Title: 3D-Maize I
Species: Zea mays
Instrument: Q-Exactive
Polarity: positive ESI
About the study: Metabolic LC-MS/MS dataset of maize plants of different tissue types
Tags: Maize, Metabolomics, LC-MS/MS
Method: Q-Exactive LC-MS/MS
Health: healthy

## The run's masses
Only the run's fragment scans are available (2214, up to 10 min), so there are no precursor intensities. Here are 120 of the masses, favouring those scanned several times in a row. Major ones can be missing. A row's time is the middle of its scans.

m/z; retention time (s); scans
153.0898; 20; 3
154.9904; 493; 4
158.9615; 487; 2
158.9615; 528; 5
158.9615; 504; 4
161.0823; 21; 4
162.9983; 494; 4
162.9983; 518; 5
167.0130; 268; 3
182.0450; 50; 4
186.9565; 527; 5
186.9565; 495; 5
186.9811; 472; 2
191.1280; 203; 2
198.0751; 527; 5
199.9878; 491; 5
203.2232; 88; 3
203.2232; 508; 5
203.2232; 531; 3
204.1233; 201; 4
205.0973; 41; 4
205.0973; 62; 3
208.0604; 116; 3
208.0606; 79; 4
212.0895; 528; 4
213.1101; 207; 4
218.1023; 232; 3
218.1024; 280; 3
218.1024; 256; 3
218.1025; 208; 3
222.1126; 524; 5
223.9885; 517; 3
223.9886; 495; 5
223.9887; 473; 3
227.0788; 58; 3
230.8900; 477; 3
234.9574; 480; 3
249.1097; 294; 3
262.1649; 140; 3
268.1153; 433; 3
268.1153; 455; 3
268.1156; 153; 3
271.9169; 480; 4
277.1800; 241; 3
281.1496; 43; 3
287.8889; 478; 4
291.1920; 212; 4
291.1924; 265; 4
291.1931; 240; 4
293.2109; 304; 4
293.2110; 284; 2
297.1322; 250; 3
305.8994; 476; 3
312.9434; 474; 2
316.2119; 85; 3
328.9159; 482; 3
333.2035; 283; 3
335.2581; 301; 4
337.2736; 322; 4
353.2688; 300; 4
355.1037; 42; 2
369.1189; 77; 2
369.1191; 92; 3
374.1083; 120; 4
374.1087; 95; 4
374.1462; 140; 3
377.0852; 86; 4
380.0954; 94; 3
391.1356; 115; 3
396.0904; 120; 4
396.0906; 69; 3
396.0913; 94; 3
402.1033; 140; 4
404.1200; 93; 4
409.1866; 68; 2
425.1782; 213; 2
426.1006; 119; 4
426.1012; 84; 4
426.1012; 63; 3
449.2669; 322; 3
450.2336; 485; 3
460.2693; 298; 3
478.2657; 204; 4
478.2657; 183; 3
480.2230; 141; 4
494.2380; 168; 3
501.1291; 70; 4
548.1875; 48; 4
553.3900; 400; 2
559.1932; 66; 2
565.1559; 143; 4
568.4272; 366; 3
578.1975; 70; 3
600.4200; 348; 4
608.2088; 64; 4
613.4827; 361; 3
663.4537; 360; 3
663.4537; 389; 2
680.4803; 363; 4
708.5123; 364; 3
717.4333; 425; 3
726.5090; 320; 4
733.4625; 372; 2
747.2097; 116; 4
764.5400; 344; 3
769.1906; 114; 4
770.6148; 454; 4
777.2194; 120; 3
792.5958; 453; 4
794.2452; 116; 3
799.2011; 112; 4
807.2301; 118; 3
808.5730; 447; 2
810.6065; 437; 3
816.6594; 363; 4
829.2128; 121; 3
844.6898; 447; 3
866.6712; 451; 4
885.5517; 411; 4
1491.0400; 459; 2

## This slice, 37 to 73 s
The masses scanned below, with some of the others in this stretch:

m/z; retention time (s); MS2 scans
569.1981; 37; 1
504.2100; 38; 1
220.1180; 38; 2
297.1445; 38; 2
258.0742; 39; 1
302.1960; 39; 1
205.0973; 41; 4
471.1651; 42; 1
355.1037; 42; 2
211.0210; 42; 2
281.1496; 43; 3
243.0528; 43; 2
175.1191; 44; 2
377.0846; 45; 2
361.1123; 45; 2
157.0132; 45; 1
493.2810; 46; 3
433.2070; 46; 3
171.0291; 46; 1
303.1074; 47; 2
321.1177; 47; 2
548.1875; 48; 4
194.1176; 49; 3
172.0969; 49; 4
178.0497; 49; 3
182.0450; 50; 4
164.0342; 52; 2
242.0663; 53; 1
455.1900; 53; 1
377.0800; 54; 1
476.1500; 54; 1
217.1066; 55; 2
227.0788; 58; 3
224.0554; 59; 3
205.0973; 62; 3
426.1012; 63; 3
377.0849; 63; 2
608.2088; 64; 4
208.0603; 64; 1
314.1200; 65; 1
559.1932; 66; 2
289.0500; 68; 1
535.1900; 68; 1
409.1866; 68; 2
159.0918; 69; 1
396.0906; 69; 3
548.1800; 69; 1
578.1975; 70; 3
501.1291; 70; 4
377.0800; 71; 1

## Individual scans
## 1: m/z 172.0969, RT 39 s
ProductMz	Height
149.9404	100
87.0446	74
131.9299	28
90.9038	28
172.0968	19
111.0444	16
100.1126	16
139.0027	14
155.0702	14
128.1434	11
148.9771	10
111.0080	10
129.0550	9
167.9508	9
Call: Mass differences fit NH3 to 155.0702. Ion formula C8H14NO3+; adduct and structure open. A better scan would help confirm this. Some main peaks are unassigned, so the spectrum may be mixed.

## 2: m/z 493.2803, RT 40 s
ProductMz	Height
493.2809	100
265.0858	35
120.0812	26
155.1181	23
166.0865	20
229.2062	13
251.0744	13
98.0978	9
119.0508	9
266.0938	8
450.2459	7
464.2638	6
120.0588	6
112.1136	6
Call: Best ion formula, uncertain: C28H37N4O4+.
Ranked candidates for C28H36N4O4 [M+H]+:
- O=C1C2c3cc(ccc3OC2c2ccc(O)cc2)C2CC(O)=NCCCN1CCCCNCCCN2 0.19
- O=C1CC2NCCCNCCCCN(CCCN1)C(=O)C=Cc1ccc(O)c(c1)Oc1ccc2cc1 0.12
- none of these 0.69

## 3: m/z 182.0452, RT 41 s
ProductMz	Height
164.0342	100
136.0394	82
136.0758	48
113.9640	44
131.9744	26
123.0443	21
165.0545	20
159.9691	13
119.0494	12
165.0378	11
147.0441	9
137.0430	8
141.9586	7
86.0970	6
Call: Ion C8H8NO4+, likely [M+H]+ of C8H7NO4; structure open.
Ranked candidates for C8H7NO4 [M+H]+:
- DIBOA, O=C1C(O)Oc2ccccc2N1O 0.17
- O=C1Nc2ccc(O)cc2OC1O 0.13
- none of these 0.70

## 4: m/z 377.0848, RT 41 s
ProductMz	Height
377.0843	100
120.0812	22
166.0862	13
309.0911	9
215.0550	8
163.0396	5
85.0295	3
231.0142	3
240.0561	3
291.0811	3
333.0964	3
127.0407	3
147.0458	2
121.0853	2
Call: Mass differences fit CO2 to 333.0964. Fragments with one fitting formula: 120.0812 C8H10N+. Commonly read as 120.0812 (phenylalanine immonium), though other structures fit.

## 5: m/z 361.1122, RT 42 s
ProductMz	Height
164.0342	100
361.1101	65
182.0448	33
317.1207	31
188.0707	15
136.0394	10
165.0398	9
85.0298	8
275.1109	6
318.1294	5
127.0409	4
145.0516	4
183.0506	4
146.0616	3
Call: Best ion formula, uncertain: C13H22NaO10+. A better scan would help confirm this. Some main peaks are unassigned, so the spectrum may be mixed.

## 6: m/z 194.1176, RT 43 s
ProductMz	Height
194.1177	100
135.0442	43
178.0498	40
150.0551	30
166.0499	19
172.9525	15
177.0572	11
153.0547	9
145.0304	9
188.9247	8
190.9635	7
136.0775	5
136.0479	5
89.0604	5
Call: Mass differences fit C3H9N to 135.0442. Fragments: 150.0551 C8H8NO2+, 135.0442 C8H7O2+. Ion formula C11H16NO2+; adduct and structure open.

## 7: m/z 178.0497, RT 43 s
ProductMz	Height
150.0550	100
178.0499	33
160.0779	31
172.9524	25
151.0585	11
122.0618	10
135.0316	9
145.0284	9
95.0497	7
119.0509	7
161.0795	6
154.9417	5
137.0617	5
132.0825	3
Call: Mass differences fit CO to 150.0550. Ion formula C9H8NO3+; adduct and structure open. A better scan would help confirm this.
Ranked candidates:
- 5-Methoxyisatin, COc1ccc2c(c1)C(=O)C(=O)N2 as [M+H]+ 0.09
- 2-Hydroxy-7-methoxy-2H-1,4-benzoxazin-3(4H)-one, COc1ccc2c(c1)OC(O)C(=O)N2 as [M+H-H2O]+ 0.03
- none of these 0.88

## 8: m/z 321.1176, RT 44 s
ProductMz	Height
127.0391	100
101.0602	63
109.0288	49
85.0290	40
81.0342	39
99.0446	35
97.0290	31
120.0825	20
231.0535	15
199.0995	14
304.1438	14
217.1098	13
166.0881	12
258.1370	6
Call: Fragments with one fitting formula: 109.0288 C6H5O2+, 101.0602 C5H9O2+, 99.0446 C5H7O2+, 85.0290 C4H5O2+, 81.0342 C5H5O+.

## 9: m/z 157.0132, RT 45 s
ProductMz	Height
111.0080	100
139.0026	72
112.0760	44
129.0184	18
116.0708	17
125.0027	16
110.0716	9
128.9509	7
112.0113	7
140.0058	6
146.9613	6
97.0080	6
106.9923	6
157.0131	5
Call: Mass differences fit H2O to 139.0026, CO to 129.0184, CH2O2 to 111.0080. Ion formula C6H5O5+; adduct and structure open. A better scan would help confirm this.

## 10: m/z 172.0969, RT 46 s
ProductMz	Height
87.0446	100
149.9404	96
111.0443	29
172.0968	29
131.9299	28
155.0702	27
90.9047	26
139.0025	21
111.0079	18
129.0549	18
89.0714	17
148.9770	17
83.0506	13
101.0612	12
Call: Mass differences fit NH3 to 155.0702. Ion formula C8H14NO3+; adduct and structure open. A better scan would help confirm this.

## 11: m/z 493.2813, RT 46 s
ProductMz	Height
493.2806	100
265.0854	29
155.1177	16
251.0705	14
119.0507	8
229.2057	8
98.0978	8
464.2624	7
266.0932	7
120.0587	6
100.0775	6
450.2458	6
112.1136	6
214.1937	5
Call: Tentatively O=C1C2c3cc(ccc3OC2c2ccc(O)cc2)C2CC(O)=NCCCN1CCCCNCCCN2 or a related isomer (C28H36N4O4, [M+H]+). Class: 2-arylbenzofuran flavonoids. A better scan would help confirm this.
Ranked candidates for C28H36N4O4 [M+H]+:
- O=C1C2c3cc(ccc3OC2c2ccc(O)cc2)C2CC(O)=NCCCN1CCCCNCCCN2 0.30
- O=C1CC2NCCCCNCCCN(CCCN1)C(=O)C1c3cc2ccc3OC1c1ccc(O)cc1 0.07
- O=C1CC2NCCCNCCCCN(CCCN1)C(=O)C=Cc1ccc(O)c(c1)Oc1ccc2cc1 0.06
- O=C1CC2NCCCNCCCCN(CCCN1)C(=O)C1c3c(cccc32)OC1c1ccc(O)cc1 0.05
- none of these 0.52

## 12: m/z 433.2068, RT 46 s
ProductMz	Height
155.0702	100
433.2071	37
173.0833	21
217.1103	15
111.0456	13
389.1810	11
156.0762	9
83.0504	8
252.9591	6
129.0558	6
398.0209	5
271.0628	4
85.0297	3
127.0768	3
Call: Tentatively Lactone G (AA-DEG), O=C1CCCCC(=O)OCCOCCO1 (C10H16O5, [2M+H]+). This ion alone may not settle the call.

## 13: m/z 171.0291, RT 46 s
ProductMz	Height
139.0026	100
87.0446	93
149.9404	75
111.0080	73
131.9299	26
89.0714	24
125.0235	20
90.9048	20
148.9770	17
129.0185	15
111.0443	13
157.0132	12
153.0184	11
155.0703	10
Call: Mass differences fit CH4O to 139.0026, C2H2O to 129.0185, CH2O2 to 125.0235, C2H4O2 to 111.0080. Ion C7H7O5+, likely [M+H]+ of C7H6O5; structure open.

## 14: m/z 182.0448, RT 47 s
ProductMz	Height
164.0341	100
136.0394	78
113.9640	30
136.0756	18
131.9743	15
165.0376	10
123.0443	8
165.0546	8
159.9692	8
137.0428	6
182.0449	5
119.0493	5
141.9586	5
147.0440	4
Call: Mass differences fit H2O to 164.0341, CH2O2 to 136.0394. Assigned ions: 164.0341 C8H6NO3+, 136.0394 C7H6NO2+, 123.0443 C7H7O2+. [M+H]+ of C8H7NO4, probably DIBOA, O=C1C(O)Oc2ccccc2N1O.
Ranked candidates for C8H7NO4 [M+H]+:
- DIBOA, O=C1C(O)Oc2ccccc2N1O 0.75
- O=C1Nc2ccc(O)cc2OC1O 0.04
- none of these 0.21

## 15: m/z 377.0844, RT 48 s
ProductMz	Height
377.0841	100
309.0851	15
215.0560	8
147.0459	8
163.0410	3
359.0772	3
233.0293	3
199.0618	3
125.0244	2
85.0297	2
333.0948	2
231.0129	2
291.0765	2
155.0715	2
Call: Mass differences fit CO2 to 333.0948. Ion formula C16H18NaO9+; adduct and structure open.

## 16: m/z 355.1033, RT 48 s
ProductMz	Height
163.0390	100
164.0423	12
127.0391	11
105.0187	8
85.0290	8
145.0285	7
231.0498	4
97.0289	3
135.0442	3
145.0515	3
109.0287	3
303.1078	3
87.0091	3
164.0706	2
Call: Assigned product ions: 163.0390 C9H7O3+, 145.0285 C9H5O2+, 127.0391 C6H7O3+, 105.0187 C3H5O4+, 85.0290 C4H5O2+. Tentatively Chlorogenic Acid, O=C(C=Cc1ccc(O)c(O)c1)OC1CC(O)(C(=O)O)CC(O)C1O or a related isomer (C16H18O9, [M+H]+). Class: Cinnamic acids and derivatives.
Ranked candidates for C16H18O9 [M+H]+:
- Chlorogenic Acid, O=C(C=Cc1ccc(O)c(O)c1)OC1CC(O)(C(=O)O)CC(O)C1O 0.44
- 1-Caffeoylquinic acid, O=C(C=Cc1ccc(O)c(O)c1)OC1(C(=O)O)CC(O)C(O)C(O)C1 0.22
- Cryptochlorogenic acid, O=C(C=Cc1ccc(O)c(O)c1)OC1C(O)CC(O)(C(=O)O)CC1O 0.09
- O=C(C=Cc1ccc(O)c(O)c1)C1C(O)C(O)C(O)CC1(O)C(=O)O 0.04
- O=COC1(O)CC(O)C(O)C(OC(=O)C=Cc2ccc(O)c(O)c2)C1 0.04
- none of these 0.17

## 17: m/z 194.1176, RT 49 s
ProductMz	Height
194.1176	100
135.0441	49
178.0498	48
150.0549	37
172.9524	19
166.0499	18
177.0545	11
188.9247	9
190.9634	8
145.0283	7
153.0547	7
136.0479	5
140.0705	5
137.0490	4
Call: Mass differences fit C3H9N to 135.0441. Peaks explained: 150.0549 C8H8NO2+, 135.0441 C8H7O2+. Best ion formula, uncertain: C11H16NO2+.

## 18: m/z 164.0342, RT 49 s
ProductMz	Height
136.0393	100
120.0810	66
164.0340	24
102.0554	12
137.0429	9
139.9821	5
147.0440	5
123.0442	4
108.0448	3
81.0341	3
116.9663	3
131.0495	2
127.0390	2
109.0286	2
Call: Comes out with scan 14, and together they fit one molecule, C8H7NO4, as [M+H]+ there and [M+H-H2O]+ here. That would make the ion C8H6NO3+.
Ranked candidates for C8H5NO3 [M+H]+:
- 6-hydroxy-1,3-benzoxazole-2-carbaldehyde, O=Cc1nc2ccc(O)cc2o1 0.24
- 5-hydroxy-1,3-benzoxazole-2-carbaldehyde, O=Cc1nc2cc(O)ccc2o1 0.12
- none of these 0.64

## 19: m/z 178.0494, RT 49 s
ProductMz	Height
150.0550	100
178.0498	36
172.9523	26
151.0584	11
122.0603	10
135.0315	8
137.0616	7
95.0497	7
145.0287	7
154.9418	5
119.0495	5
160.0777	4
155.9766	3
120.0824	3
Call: Ion formula C9H8NO3+; adduct and structure open.
Ranked candidates:
- 5-Methoxyisatin, COc1ccc2c(c1)C(=O)C(=O)N2 as [M+H]+ 0.10
- 2-Hydroxy-7-methoxy-2H-1,4-benzoxazin-3(4H)-one, COc1ccc2c(c1)OC(O)C(=O)N2 as [M+H-H2O]+ 0.03
- none of these 0.87

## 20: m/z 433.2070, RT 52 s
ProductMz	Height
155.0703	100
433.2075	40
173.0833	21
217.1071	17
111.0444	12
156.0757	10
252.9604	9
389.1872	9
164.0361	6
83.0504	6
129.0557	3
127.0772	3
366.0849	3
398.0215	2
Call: Tentatively Lactone G (AA-DEG), O=C1CCCCC(=O)OCCOCCO1 (C10H16O5, [2M+H]+). This ion alone may not settle the call.

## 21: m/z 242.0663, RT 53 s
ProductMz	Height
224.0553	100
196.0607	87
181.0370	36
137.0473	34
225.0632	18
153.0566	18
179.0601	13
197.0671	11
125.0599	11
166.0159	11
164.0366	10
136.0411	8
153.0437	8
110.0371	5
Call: Ion C10H12NO6+, likely [M+H]+ of C10H11NO6; structure open.
Ranked candidates for C10H11NO6 [M+H]+:
- 2,4-Dihydroxy-7,8-dimethoxy-2H-1,4-benzoxazin-3(4H)-one, COc1ccc2c(c1OC)OC(O)C(=O)N2O 0.15
- 2,4-Dihydroxy-6,7-dimethoxy-2H-1,4-benzoxazin-3(4H)-one, COc1cc2c(cc1OC)N(O)C(=O)C(O)O2 0.08
- COc1cc(CC(=O)O)c([N+](=O)[O-])cc1OC 0.04
- none of these 0.73

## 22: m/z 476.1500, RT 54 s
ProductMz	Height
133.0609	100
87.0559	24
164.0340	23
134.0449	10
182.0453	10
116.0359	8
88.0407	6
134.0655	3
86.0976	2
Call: Best ion formula, uncertain: C24H28Cl2N3O3+.

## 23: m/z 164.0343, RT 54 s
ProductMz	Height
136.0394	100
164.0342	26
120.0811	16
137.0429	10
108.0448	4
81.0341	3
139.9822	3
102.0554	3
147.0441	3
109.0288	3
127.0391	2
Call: Appears at about the same time as scan 14, and together they fit one molecule, C8H7NO4, as [M+H]+ there and [M+H-H2O]+ here. So this ion is probably C8H6NO3+.
Ranked candidates for C8H5NO3 [M+H]+:
- 6-hydroxy-1,3-benzoxazole-2-carbaldehyde, O=Cc1nc2ccc(O)cc2o1 0.24
- 5-hydroxy-1,3-benzoxazole-2-carbaldehyde, O=Cc1nc2cc(O)ccc2o1 0.12
- none of these 0.64

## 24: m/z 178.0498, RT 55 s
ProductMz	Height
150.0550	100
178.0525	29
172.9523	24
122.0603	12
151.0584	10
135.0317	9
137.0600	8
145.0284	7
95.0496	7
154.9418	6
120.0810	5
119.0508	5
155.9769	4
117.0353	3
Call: Peaks explained: 150.0550 C8H8NO2+, 122.0603 C7H8NO+, 95.0496 C6H7O+. Ion formula C9H8NO3+; adduct and structure open.
Ranked candidates:
- 5-Methoxyisatin, COc1ccc2c(c1)C(=O)C(=O)N2 as [M+H]+ 0.10
- 2-Hydroxy-7-methoxy-2H-1,4-benzoxazin-3(4H)-one, COc1ccc2c(c1)OC(O)C(=O)N2 as [M+H-H2O]+ 0.03
- none of these 0.87

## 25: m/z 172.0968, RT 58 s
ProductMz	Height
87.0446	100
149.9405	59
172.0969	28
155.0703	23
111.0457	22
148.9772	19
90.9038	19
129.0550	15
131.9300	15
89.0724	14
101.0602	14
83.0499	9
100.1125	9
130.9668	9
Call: Mass differences fit NH3 to 155.0703. Best ion formula, uncertain: C8H14NO3+.

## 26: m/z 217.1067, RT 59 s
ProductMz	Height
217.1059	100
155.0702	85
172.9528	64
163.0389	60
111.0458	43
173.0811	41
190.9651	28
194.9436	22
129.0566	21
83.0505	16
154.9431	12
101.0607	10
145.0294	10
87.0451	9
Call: Fragments with one fitting formula: 101.0607 C5H9O2+, 87.0451 C4H7O2+.

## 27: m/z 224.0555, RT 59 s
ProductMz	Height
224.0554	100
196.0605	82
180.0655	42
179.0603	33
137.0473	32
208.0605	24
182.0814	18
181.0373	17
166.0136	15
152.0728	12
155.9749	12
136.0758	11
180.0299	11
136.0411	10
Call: Ion formula C10H10NO5+; adduct and structure open.

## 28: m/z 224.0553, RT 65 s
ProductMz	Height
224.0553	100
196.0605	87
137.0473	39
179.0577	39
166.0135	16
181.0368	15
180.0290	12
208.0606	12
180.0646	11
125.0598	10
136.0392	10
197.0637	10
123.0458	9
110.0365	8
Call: Peaks explained: 196.0605 C9H10NO4+, 166.0135 C7H4NO4+. Ion formula C10H10NO5+; adduct and structure open.

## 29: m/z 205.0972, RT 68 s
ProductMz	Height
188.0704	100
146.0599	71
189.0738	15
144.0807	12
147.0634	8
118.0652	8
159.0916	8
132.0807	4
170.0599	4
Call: [M+H]+ of Tryptophan (C11H12N2O2); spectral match. NC(Cc1c[nH]c2ccccc12)C(=O)O Could also be O=C(O)CNCc1c[nH]c2ccccc12. Belongs to Organoheterocyclic compounds / Indoles and derivatives.

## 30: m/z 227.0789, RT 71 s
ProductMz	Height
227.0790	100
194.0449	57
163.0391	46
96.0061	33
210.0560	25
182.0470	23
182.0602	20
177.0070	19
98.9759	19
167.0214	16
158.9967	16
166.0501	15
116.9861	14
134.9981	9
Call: Comes out with scan 29, and together they fit one molecule, C11H12N2O2, as [M+H]+ there and [M+Na]+ here. So this ion is probably C11H12N2NaO2+.

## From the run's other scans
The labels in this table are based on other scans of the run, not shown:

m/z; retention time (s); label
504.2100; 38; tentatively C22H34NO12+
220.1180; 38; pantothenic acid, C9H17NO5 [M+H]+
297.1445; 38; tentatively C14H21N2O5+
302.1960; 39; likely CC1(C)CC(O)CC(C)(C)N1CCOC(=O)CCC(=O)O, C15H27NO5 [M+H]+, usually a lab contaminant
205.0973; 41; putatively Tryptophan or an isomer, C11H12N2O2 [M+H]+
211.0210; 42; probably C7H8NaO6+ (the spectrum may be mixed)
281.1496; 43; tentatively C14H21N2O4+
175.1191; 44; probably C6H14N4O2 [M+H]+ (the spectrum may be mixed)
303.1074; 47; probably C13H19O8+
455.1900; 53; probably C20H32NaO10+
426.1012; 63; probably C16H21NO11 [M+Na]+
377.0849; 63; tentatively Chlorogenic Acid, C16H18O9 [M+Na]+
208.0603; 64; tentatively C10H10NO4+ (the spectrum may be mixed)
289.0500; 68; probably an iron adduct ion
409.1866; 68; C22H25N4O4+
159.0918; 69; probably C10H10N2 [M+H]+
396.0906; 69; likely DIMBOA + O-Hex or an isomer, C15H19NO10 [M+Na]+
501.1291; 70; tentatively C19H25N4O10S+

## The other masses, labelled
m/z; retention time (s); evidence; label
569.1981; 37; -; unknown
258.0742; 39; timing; probably [M+K]+ of the molecule that gives 220.1180 (pantothenic acid)
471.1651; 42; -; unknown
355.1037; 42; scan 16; tentatively Chlorogenic Acid or an isomer, C16H18O9 [M+H]+
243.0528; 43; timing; probably [M+K]+ of the molecule that gives 205.0973 (putatively Tryptophan or an isomer)
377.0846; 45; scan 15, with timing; probably [M+Na]+ of the molecule that gives 355.1037 (tentatively Chlorogenic Acid or an isomer)
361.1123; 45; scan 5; tentatively C13H22NaO10+ (the spectrum may be mixed)
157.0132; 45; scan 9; probably C6H5O5+
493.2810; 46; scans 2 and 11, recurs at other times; tentatively O=C1C2c3cc(ccc3OC2c2ccc(O)cc2)C2CC(O)=NCCCN1CCCCNCCCN2 or an isomer, C28H36N4O4 [M+H]+ (perhaps background, or a peak's tail)
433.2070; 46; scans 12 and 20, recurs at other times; tentatively Lactone G (AA-DEG), C10H16O5 [2M+H]+, usually a lab contaminant (perhaps background, or a peak's tail)
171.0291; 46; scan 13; probably C7H6O5 [M+H]+
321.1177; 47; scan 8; unknown
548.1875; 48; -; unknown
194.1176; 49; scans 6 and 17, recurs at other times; probably C11H16NO2+ (perhaps background, or a peak's tail)
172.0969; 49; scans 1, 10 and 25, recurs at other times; probably C8H14NO3+ (the spectrum may be mixed) (perhaps background, or a peak's tail)
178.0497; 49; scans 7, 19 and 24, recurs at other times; probably C9H8NO3+ (perhaps background, or a peak's tail)
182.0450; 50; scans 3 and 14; likely DIBOA, C8H7NO4 [M+H]+
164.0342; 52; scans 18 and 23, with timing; probably [M+H-H2O]+ of the molecule that gives 182.0450 (likely DIBOA)
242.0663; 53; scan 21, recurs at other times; probably C10H11NO6 [M+H]+ (perhaps background, or a peak's tail)
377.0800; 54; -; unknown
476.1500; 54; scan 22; tentatively C24H28Cl2N3O3+
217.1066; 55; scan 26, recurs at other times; unknown (perhaps background, or a peak's tail)
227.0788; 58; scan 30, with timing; probably [M+Na]+ of the molecule that gives 205.0973 (putatively Tryptophan or an isomer)
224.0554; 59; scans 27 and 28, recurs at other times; C10H10NO5+ (perhaps background, or a peak's tail)
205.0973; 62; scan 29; putatively Tryptophan or an isomer, C11H12N2O2 [M+H]+
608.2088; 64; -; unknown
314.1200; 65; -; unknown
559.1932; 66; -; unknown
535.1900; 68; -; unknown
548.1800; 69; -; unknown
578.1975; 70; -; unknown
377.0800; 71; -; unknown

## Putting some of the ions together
- At 38 s, 2 masses probably come from one molecule, pantothenic acid (C9H17NO5): 220.1180 [M+H]+ and 258.0742 [M+K]+.
- At 41 s, 2 masses probably come from one molecule, putatively Tryptophan or an isomer (C11H12N2O2): 205.0973 [M+H]+ and 243.0528 [M+K]+.
- At 42 s, 2 masses probably come from one molecule, tentatively Chlorogenic Acid or an isomer (C16H18O9): 355.1037 [M+H]+ and 377.0846 [M+Na]+.
- At 50 s, 2 masses probably come from one molecule, likely DIBOA (C8H7NO4): 182.0450 [M+H]+ and 164.0342 [M+H-H2O]+.
- At 62 s, 2 masses probably come from one molecule, putatively Tryptophan or an isomer (C11H12N2O2): 205.0973 [M+H]+ and 227.0788 [M+Na]+.